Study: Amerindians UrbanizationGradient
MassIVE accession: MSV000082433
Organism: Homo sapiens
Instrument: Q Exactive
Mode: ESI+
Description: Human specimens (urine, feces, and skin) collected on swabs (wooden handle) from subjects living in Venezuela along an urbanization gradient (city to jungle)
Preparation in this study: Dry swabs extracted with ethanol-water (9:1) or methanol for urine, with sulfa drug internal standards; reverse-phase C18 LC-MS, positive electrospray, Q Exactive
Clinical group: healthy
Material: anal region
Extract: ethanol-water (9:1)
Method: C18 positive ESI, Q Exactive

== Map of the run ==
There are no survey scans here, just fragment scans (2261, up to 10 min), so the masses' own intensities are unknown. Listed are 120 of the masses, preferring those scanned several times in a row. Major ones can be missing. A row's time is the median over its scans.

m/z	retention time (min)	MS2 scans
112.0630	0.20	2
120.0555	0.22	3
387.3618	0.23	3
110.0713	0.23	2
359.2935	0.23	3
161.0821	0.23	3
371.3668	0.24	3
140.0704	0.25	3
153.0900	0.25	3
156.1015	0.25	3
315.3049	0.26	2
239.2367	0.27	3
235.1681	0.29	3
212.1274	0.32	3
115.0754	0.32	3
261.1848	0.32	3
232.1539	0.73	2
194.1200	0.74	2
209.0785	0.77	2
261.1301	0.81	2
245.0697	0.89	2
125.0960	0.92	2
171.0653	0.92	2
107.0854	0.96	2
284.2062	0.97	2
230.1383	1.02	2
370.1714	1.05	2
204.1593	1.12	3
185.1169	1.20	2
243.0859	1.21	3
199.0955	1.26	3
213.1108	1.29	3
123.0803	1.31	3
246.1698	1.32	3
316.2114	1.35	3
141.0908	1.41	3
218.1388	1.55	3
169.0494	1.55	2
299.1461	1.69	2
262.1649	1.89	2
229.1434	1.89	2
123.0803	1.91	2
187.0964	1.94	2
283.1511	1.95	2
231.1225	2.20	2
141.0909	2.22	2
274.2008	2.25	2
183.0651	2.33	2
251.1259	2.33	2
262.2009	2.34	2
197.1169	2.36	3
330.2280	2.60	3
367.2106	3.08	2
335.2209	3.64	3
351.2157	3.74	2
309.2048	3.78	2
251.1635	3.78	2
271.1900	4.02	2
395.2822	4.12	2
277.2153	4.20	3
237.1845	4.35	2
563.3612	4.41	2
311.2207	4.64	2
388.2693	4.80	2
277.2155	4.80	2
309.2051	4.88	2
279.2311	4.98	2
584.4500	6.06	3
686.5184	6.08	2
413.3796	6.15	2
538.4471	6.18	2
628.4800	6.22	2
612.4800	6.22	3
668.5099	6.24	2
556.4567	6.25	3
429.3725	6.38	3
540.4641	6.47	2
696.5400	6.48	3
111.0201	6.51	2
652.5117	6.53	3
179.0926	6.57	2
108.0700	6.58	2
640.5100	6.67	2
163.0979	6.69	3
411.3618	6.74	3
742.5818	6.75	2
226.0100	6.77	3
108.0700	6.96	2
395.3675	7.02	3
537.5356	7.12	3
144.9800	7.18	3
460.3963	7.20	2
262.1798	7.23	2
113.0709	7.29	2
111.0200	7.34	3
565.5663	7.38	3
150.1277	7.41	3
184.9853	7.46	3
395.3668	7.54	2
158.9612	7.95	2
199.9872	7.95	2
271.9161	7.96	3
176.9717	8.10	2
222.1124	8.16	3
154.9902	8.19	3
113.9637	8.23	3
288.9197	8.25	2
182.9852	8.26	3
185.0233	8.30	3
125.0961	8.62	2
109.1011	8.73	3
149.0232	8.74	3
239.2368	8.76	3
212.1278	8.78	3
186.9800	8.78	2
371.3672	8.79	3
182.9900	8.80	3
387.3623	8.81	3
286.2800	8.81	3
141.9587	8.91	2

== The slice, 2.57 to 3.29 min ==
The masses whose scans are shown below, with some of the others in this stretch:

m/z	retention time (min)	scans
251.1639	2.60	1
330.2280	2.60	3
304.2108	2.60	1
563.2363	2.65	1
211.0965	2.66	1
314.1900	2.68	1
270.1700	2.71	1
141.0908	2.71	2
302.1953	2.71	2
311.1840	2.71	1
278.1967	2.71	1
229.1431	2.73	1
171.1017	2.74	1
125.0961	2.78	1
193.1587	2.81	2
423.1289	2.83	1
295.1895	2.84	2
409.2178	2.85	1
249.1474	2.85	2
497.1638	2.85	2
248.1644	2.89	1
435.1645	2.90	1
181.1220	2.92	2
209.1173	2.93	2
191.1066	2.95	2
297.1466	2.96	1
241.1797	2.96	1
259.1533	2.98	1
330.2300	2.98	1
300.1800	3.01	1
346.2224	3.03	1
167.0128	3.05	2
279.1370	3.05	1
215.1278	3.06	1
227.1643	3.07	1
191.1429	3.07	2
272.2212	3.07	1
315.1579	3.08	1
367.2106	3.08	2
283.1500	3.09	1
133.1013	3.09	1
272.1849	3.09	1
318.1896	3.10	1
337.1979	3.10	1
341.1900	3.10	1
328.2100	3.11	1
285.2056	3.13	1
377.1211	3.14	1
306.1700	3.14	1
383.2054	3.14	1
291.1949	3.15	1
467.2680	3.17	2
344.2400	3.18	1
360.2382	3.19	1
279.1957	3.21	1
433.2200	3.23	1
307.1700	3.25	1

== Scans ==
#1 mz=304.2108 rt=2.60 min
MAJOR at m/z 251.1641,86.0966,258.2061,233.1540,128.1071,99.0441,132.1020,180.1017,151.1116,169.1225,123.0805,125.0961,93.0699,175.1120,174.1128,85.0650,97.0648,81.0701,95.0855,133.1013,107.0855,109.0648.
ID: The ion is C15H30NO5+.
Assigned peaks: m/z 81.0701 C6H9+; m/z 85.0650 C5H9O+; m/z 93.0699 C7H9+; m/z 95.0855 C7H11+; m/z 97.0648 C6H9O+; m/z 99.0441 C5H7O2+; m/z 107.0855 C8H11+; m/z 109.0648 C7H9O+; m/z 151.1116 C10H15O+; m/z 169.1225 C10H17O2+ (loss of C5H13NO3); m/z 174.1128 C8H16NO3+ (loss of C7H14O2); m/z 175.1120 C12H15O+; m/z 233.1540 C15H21O2+; m/z 251.1641 C15H23O3+ (loss of 2 H2O + NH3); m/z 258.2061 C14H28NO3+ (loss of CH2O2)

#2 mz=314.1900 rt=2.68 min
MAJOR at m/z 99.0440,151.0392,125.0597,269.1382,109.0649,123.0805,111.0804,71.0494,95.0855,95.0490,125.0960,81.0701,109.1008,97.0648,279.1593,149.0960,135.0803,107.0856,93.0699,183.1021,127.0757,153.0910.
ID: Low-mass fragments fit 127.0757 C7H11O2+, 109.1008 C8H13+, 109.0649 C7H9O+, 107.0856 C8H11+, 95.0855 C7H11+, 93.0699 C7H9+, 81.0701 C6H9+, 71.0494 C4H7O+.

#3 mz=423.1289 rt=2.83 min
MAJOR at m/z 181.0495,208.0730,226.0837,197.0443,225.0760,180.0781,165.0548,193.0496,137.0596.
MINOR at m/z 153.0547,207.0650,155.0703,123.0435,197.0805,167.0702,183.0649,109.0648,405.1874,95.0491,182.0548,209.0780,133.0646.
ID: Ion C20H23O10+, likely [M+H]+ of C20H22O10; structure open.
Assigned peaks: m/z 95.0491 C6H7O+; m/z 109.0648 C7H9O+; m/z 123.0435 C7H7O2+; m/z 133.0646 C9H9O+; m/z 137.0596 C8H9O2+; m/z 153.0547 C8H9O3+; m/z 155.0703 C8H11O3+; m/z 165.0548 C9H9O3+; m/z 167.0702 C9H11O3+; m/z 180.0781 C10H12O3+•; m/z 181.0495 C9H9O4+; m/z 183.0649 C9H11O4+; m/z 193.0496 C10H9O4+; m/z 197.0443 C9H9O5+; m/z 197.0805 C10H13O4+; m/z 207.0650 C11H11O4+; m/z 208.0730 C11H12O4+•; m/z 225.0760 C11H13O5+ (loss of C9H10O5); m/z 226.0837 C11H14O5+•
Chance of each structure for C20H22O10 [M+H]+: COc1cc(C(=O)C(CO)Oc2c(OC)cc(C(=O)O)cc2OC)cc(OC)c1O (0.47); something else (0.53)

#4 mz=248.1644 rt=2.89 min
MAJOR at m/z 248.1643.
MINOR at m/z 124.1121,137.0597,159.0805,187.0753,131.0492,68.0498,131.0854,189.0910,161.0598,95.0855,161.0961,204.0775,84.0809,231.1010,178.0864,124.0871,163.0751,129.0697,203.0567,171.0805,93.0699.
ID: Ion C15H22NO2+, likely [M+H]+ of C15H21NO2; structure open.
Assigned peaks: m/z 68.0498 C4H6N+ (loss of C11H16O2); m/z 84.0809 C5H10N+ (loss of C10H12O2); m/z 93.0699 C7H9+ (loss of C8H13NO2); m/z 95.0855 C7H11+ (loss of C8H11NO2); m/z 124.1121 C8H14N+ (loss of C7H8O2); m/z 129.0697 C10H9+ (loss of C5H13NO2); m/z 131.0492 C9H7O+ (loss of C6H15NO); m/z 131.0854 C10H11+ (loss of C5H11NO2); m/z 137.0597 C8H9O2+ (loss of C7H13N); m/z 159.0805 C11H11O+ (loss of C4H11NO); m/z 161.0598 C10H9O2+ (loss of C5H13N); m/z 161.0961 C11H13O+ (loss of C4H9NO); m/z 163.0751 C10H11O2+ (loss of C5H11N); m/z 171.0805 C12H11O+; m/z 178.0864 C10H12NO2+ (loss of C5H10); m/z 189.0910 C12H13O2+ (loss of C3H9N); m/z 248.1643 C15H22NO2+ precursor

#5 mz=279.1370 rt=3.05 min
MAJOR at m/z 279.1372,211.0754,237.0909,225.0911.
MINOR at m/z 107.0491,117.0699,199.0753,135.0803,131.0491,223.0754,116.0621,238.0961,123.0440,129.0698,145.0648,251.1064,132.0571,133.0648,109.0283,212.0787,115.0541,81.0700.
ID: Ion C19H19O2+, likely [M+H]+ of C19H18O2; structure open.
Assigned peaks: m/z 81.0700 C6H9+ (loss of C13H10O2); m/z 107.0491 C7H7O+ (loss of C12H12O); m/z 109.0283 C6H5O2+ (loss of C13H14); m/z 115.0541 C9H7+ (loss of C10H12O2); m/z 117.0699 C9H9+ (loss of C10H10O2); m/z 123.0440 C7H7O2+ (loss of C12H12); m/z 129.0698 C10H9+ (loss of C9H10O2); m/z 131.0491 C9H7O+ (loss of C10H12O); m/z 133.0648 C9H9O+ (loss of C10H10O); m/z 135.0803 C9H11O+ (loss of C10H8O); m/z 145.0648 C10H9O+ (loss of C9H10O); m/z 199.0753 C13H11O2+ (loss of C6H8); m/z 211.0754 C14H11O2+ (loss of C5H8); m/z 223.0754 C15H11O2+ (loss of C4H8); m/z 225.0911 C15H13O2+ (loss of C4H6); m/z 237.0909 C16H13O2+ (loss of C3H6); m/z 251.1064 C17H15O2+ (loss of C2H4); m/z 279.1372 C19H19O2+ precursor

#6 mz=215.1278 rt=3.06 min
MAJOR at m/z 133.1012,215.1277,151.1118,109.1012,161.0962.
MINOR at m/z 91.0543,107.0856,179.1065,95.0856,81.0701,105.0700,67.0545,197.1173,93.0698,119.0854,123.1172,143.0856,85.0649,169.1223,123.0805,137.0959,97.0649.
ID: A weak lead: FA 11:2;O2, C11H18O4, [M+H]+.
Assigned peaks: m/z 67.0545 C5H7+ (loss of C6H12O4); m/z 81.0701 C6H9+ (loss of C5H10O4); m/z 85.0649 C5H9O+ (loss of C6H10O3); m/z 91.0543 C7H7+; m/z 93.0698 C7H9+ (loss of C4H10O4); m/z 95.0856 C7H11+ (loss of C4H8O4); m/z 97.0649 C6H9O+ (loss of C5H10O3); m/z 105.0700 C8H9+; m/z 107.0856 C8H11+ (loss of C3H8O4); m/z 109.1012 C8H13+ (loss of C3H6O4); m/z 119.0854 C9H11+; m/z 123.1172 C9H15+ (loss of C2H4O4); m/z 137.0959 C9H13O+ (loss of C2H6O3); m/z 143.0856 C11H11+; m/z 151.1118 C10H15O+ (loss of CH2O2 + H2O); m/z 161.0962 C11H13O+ (loss of 3 H2O); m/z 169.1223 C10H17O2+ (loss of CH2O2); m/z 179.1065 C11H15O2+ (loss of 2 H2O); m/z 197.1173 C11H17O3+ (loss of H2O); m/z 215.1277 C11H19O4+ precursor

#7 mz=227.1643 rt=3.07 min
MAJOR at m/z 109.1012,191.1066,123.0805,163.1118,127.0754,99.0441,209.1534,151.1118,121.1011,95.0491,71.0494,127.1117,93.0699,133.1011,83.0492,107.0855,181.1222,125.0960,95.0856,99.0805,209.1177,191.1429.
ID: Ion C13H23O3+, likely [M+H]+ of C13H22O3; structure open.
Assigned peaks: m/z 71.0494 C4H7O+ (loss of C9H16O2); m/z 83.0492 C5H7O+ (loss of C8H16O2); m/z 93.0699 C7H9+ (loss of C6H14O3); m/z 95.0491 C6H7O+ (loss of C7H16O2); m/z 95.0856 C7H11+ (loss of C6H12O3); m/z 99.0441 C5H7O2+ (loss of C8H16O); m/z 99.0805 C6H11O+ (loss of C7H12O2); m/z 107.0855 C8H11+ (loss of C5H12O3); m/z 109.1012 C8H13+ (loss of C5H10O3); m/z 127.0754 C7H11O2+ (loss of C6H12O); m/z 127.1117 C8H15O+ (loss of C5H8O2); m/z 151.1118 C10H15O+ (loss of C3H8O2); m/z 163.1118 C11H15O+; m/z 181.1222 C11H17O2+ (loss of C2H6O); m/z 191.1429 C13H19O+ (loss of 2 H2O); m/z 209.1534 C13H21O2+ (loss of H2O)
Chance of each structure for C13H22O3 [M+H]+: 6,6-dimethyl-2,5,10-undecanetrione, CC(=O)CCCC(C)(C)C(=O)CCC(C)=O (0.18); something else (0.82)

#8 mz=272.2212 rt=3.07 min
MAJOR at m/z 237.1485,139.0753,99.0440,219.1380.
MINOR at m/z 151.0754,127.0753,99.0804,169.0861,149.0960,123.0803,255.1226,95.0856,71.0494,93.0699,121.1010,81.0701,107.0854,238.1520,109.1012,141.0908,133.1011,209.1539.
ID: Ion C15H30NO3+, likely [M+NH4]+ of C15H26O3; structure open. Much of the strong signal is not assigned to this ion.

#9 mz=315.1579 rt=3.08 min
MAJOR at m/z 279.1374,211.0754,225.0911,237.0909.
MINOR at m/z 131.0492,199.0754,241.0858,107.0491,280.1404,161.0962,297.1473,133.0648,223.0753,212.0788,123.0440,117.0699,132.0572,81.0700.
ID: The ion is C19H23O4+.
Assigned peaks: m/z 81.0700 C6H9+; m/z 107.0491 C7H7O+; m/z 117.0699 C9H9+ (loss of C10H14O4); m/z 123.0440 C7H7O2+ (loss of C12H16O2); m/z 131.0492 C9H7O+ (loss of C10H16O3); m/z 133.0648 C9H9O+ (loss of C10H14O3); m/z 161.0962 C11H13O+ (loss of C8H10O3); m/z 199.0754 C13H11O2+ (loss of C6H12O2); m/z 211.0754 C14H11O2+ (loss of C5H12O2); m/z 225.0911 C15H13O2+ (loss of C4H10O2); m/z 237.0909 C16H13O2+; m/z 241.0858 C15H13O3+ (loss of C4H10O); m/z 279.1374 C19H19O2+ (loss of 2 H2O); m/z 297.1473 C19H21O3+ (loss of H2O)

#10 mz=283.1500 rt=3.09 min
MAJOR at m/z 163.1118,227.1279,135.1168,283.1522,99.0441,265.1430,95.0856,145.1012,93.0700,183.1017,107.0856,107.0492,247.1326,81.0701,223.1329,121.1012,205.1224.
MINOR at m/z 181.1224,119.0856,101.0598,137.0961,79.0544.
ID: Ion formula probably C13H24NaO5+. Another ion of the same compound would help confirm this.
Assigned peaks: m/z 79.0544 C6H7+; m/z 81.0701 C6H9+; m/z 93.0700 C7H9+; m/z 95.0856 C7H11+ (loss of C6H13NaO5); m/z 99.0441 C5H7O2+ (loss of C8H17NaO3); m/z 101.0598 C5H9O2+ (loss of C8H15NaO3); m/z 107.0492 C7H7O+; m/z 107.0856 C8H11+; m/z 119.0856 C9H11+; m/z 137.0961 C9H13O+; m/z 145.1012 C11H13+; m/z 163.1118 C11H15O+; m/z 181.1224 C11H17O2+; m/z 183.1017 C10H15O3+; m/z 205.1224 C13H17O2+; m/z 223.1329 C13H19O3+; m/z 227.1279 C12H19O4+; m/z 283.1522 C13H24NaO5+ precursor

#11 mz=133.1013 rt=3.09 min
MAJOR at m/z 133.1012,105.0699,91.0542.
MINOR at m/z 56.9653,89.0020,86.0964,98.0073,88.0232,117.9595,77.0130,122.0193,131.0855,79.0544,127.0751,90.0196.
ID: Precursor loses C2H4 to 105.0699, C3H6 to 91.0542. Low-mass fragments fit 131.0855 C10H11+, 105.0699 C8H9+, 91.0542 C7H7+, 79.0544 C6H7+. Possible markers: 91.0542 (benzyl or tropylium).

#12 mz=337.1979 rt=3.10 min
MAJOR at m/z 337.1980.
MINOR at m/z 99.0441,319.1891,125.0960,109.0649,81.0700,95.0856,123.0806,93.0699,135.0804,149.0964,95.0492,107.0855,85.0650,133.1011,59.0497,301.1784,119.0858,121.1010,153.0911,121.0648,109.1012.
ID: Ion C17H30NaO5+, likely [M+Na]+ of C17H30O5; structure open. Another ion of the same compound would help confirm this.
Assigned peaks: m/z 59.0497 C3H7O+; m/z 81.0700 C6H9+; m/z 85.0650 C5H9O+; m/z 93.0699 C7H9+; m/z 95.0492 C6H7O+; m/z 95.0856 C7H11+; m/z 99.0441 C5H7O2+; m/z 107.0855 C8H11+; m/z 109.0649 C7H9O+; m/z 109.1012 C8H13+; m/z 119.0858 C9H11+; m/z 121.0648 C8H9O+; m/z 135.0804 C9H11O+; m/z 149.0964 C10H13O+; m/z 153.0911 C9H13O2+ (loss of C8H17NaO3); m/z 319.1891 C17H28NaO4+ (loss of H2O); m/z 337.1980 C17H30NaO5+ precursor

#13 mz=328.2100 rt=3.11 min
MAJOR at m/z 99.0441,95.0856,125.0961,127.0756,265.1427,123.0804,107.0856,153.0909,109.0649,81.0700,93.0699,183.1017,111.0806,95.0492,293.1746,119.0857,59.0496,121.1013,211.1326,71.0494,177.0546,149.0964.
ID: The ion is C17H30NO5+. This scan alone may not settle the call.
Assigned peaks: m/z 59.0496 C3H7O+; m/z 71.0494 C4H7O+; m/z 81.0700 C6H9+; m/z 93.0699 C7H9+; m/z 95.0492 C6H7O+; m/z 95.0856 C7H11+; m/z 99.0441 C5H7O2+; m/z 107.0856 C8H11+; m/z 109.0649 C7H9O+; m/z 111.0806 C7H11O+; m/z 119.0857 C9H11+; m/z 127.0756 C7H11O2+; m/z 149.0964 C10H13O+ (loss of C7H17NO4); m/z 153.0909 C9H13O2+ (loss of C8H17NO3); m/z 177.0546 C10H9O3+; m/z 183.1017 C10H15O3+ (loss of C7H15NO2); m/z 211.1326 C12H19O3+ (loss of C5H11NO2); m/z 265.1427 C15H21O4+; m/z 293.1746 C17H25O4+ (loss of H2O + NH3)

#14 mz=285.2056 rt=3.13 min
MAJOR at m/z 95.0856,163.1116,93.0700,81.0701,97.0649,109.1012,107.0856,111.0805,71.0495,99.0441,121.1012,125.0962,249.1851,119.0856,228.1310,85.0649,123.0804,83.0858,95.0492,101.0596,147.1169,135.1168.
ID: The ion is C16H29O4+.
Assigned peaks: m/z 71.0495 C4H7O+; m/z 81.0701 C6H9+; m/z 83.0858 C6H11+; m/z 85.0649 C5H9O+; m/z 93.0700 C7H9+ (loss of C9H20O4); m/z 95.0492 C6H7O+ (loss of C10H22O3); m/z 95.0856 C7H11+ (loss of C9H18O4); m/z 97.0649 C6H9O+ (loss of C10H20O3); m/z 99.0441 C5H7O2+ (loss of C11H22O2); m/z 101.0596 C5H9O2+ (loss of C11H20O2); m/z 107.0856 C8H11+ (loss of C8H18O4); m/z 109.1012 C8H13+ (loss of C8H16O4); m/z 111.0805 C7H11O+ (loss of C9H18O3); m/z 119.0856 C9H11+; m/z 147.1169 C11H15+; m/z 249.1851 C16H25O2+ (loss of 2 H2O)

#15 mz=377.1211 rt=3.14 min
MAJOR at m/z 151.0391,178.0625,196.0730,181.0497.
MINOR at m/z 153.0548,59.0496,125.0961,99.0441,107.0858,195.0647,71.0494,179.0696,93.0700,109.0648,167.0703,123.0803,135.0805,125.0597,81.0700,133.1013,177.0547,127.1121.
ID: Ion C19H21O8+, likely [M+H]+ of C19H20O8; structure open.
Assigned peaks: m/z 59.0496 C3H7O+; m/z 71.0494 C4H7O+; m/z 81.0700 C6H9+; m/z 93.0700 C7H9+; m/z 99.0441 C5H7O2+; m/z 107.0858 C8H11+; m/z 109.0648 C7H9O+; m/z 125.0597 C7H9O2+; m/z 127.1121 C8H15O+; m/z 135.0805 C9H11O+; m/z 151.0391 C8H7O3+; m/z 153.0548 C8H9O3+; m/z 167.0703 C9H11O3+; m/z 177.0547 C10H9O3+; m/z 178.0625 C10H10O3+•; m/z 179.0696 C10H11O3+ (loss of C9H10O5); m/z 181.0497 C9H9O4+ (loss of C10H12O4); m/z 195.0647 C10H11O4+ (loss of C9H10O4); m/z 196.0730 C10H12O4+•

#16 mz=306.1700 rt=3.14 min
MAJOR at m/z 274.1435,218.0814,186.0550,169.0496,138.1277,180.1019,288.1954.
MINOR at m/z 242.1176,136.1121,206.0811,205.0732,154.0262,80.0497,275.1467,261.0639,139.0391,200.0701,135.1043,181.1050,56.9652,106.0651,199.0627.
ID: The ion is C17H24NO4+.
Assigned peaks: m/z 80.0497 C5H6N+; m/z 106.0651 C7H8N+; m/z 136.1121 C9H14N+ (loss of C8H10O4); m/z 138.1277 C9H16N+ (loss of C8H8O4); m/z 139.0391 C7H7O3+ (loss of C10H17NO); m/z 169.0496 C8H9O4+ (loss of C9H15N); m/z 180.1019 C10H14NO2+ (loss of C7H10O2); m/z 205.0732 C11H11NO3+•; m/z 206.0811 C11H12NO3+ (loss of C6H12O); m/z 218.0814 C12H12NO3+ (loss of C5H12O); m/z 242.1176 C15H16NO2+; m/z 274.1435 C16H20NO3+ (loss of CH4O)

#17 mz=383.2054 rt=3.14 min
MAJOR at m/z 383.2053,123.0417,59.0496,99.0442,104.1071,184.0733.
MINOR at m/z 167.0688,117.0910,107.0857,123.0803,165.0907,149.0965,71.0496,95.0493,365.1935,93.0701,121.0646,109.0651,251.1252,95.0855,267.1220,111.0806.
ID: Low-mass fragments fit 149.0965 C10H13O+, 111.0806 C7H11O+, 109.0651 C7H9O+, 107.0857 C8H11+, 104.1071 C5H14NO+, 99.0442 C5H7O2+, 95.0855 C7H11+, 95.0493 C6H7O+, 93.0701 C7H9+, 71.0496 C4H7O+, 59.0496 C3H7O+. Possible markers: 104.1071 (choline).

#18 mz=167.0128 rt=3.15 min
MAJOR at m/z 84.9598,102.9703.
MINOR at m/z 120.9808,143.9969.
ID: Likely inorganic or metal-containing ion.

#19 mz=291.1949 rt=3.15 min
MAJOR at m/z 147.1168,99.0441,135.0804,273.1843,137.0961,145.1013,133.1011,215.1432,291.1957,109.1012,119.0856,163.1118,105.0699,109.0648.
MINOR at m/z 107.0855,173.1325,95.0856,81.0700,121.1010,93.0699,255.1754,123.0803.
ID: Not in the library, but it fragments like androstanedione (CC12CCC3C(CCC4CC(=O)CCC43C)C1CCC2=O) offset by +1.9793 = +O -CH2. Likely C18H26O3, observed as [M+H]+. Treat the relationship as a lead only.
Assigned peaks: m/z 81.0700 C6H9+; m/z 93.0699 C7H9+ (loss of C11H18O3); m/z 95.0856 C7H11+ (loss of C11H16O3); m/z 99.0441 C5H7O2+ (loss of C13H20O); m/z 105.0699 C8H9+ (loss of C10H18O3); m/z 107.0855 C8H11+ (loss of C10H16O3); m/z 109.0648 C7H9O+ (loss of C11H18O2); m/z 109.1012 C8H13+ (loss of C10H14O3); m/z 119.0856 C9H11+ (loss of C9H16O3); m/z 135.0804 C9H11O+ (loss of C9H16O2); m/z 137.0961 C9H13O+ (loss of C9H14O2); m/z 145.1013 C11H13+ (loss of C7H14O3); m/z 147.1168 C11H15+ (loss of C7H12O3); m/z 163.1118 C11H15O+ (loss of C7H12O2); m/z 173.1325 C13H17+ (loss of C5H10O3); m/z 215.1432 C15H19O+ (loss of C3H8O2); m/z 255.1754 C18H23O+ (loss of 2 H2O); m/z 273.1843 C18H25O2+ (loss of H2O); m/z 291.1957 C18H27O3+ precursor

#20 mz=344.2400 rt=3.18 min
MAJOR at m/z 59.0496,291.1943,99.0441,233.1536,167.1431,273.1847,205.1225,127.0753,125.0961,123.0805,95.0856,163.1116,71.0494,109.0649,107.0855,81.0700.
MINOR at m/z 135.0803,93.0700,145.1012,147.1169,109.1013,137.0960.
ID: Low-mass fragments fit 147.1169 C11H15+, 145.1012 C11H13+, 109.1013 C8H13+, 107.0855 C8H11+, 95.0856 C7H11+, 93.0700 C7H9+, 81.0700 C6H9+, 71.0494 C4H7O+, 59.0496 C3H7O+.

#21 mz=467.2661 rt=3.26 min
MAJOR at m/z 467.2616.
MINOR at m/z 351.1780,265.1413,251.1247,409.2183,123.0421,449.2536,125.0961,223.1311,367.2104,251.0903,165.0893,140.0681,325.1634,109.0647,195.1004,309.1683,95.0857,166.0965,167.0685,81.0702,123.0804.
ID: Low-mass fragments fit 95.0857 C7H11+, 81.0702 C6H9+.

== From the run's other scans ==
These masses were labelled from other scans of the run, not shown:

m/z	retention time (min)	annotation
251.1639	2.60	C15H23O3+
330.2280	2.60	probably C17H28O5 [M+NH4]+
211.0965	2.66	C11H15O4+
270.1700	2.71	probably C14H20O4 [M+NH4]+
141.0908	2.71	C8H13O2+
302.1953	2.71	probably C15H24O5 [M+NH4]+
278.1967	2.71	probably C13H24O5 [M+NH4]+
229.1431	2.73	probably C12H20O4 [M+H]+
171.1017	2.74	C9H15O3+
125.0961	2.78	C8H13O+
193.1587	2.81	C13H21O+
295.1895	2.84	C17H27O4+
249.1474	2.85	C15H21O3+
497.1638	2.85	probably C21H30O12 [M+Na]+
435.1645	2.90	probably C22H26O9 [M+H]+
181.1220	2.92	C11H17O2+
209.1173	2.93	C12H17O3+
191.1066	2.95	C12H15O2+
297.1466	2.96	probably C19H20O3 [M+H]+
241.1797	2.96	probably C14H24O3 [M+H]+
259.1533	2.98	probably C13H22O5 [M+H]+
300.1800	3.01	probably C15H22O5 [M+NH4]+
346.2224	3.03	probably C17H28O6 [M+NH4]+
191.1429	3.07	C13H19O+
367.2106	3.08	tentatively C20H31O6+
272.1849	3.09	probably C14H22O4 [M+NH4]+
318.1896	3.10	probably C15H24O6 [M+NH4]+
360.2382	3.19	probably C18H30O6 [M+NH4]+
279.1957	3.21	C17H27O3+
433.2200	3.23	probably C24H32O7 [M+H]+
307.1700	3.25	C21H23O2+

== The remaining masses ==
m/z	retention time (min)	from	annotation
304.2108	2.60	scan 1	C15H30NO5+
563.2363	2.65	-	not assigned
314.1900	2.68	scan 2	not assigned
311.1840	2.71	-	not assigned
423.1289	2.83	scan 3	probably C20H22O10 [M+H]+
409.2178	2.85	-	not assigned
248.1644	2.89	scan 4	probably C15H21NO2 [M+H]+
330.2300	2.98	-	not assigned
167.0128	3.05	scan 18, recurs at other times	probably an inorganic or metal-containing ion (perhaps background, or a peak's tail)
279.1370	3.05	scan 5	probably C19H18O2 [M+H]+
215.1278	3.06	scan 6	tentatively FA 11:2;O2, C11H18O4 [M+H]+
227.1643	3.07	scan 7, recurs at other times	probably C13H22O3 [M+H]+ (perhaps background, or a peak's tail)
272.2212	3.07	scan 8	probably C15H26O3 [M+NH4]+ (the spectrum may be mixed)
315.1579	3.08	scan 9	C19H23O4+
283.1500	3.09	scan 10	tentatively C13H24NaO5+
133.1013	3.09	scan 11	not assigned
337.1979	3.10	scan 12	probably C17H30O5 [M+Na]+
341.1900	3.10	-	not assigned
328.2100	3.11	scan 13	probably C17H30NO5+
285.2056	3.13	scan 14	C16H29O4+
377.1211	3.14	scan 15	probably C19H20O8 [M+H]+
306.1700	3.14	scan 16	C17H24NO4+
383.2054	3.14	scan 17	not assigned
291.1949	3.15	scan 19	probably C18H26O3 [M+H]+
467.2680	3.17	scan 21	not assigned
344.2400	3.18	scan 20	not assigned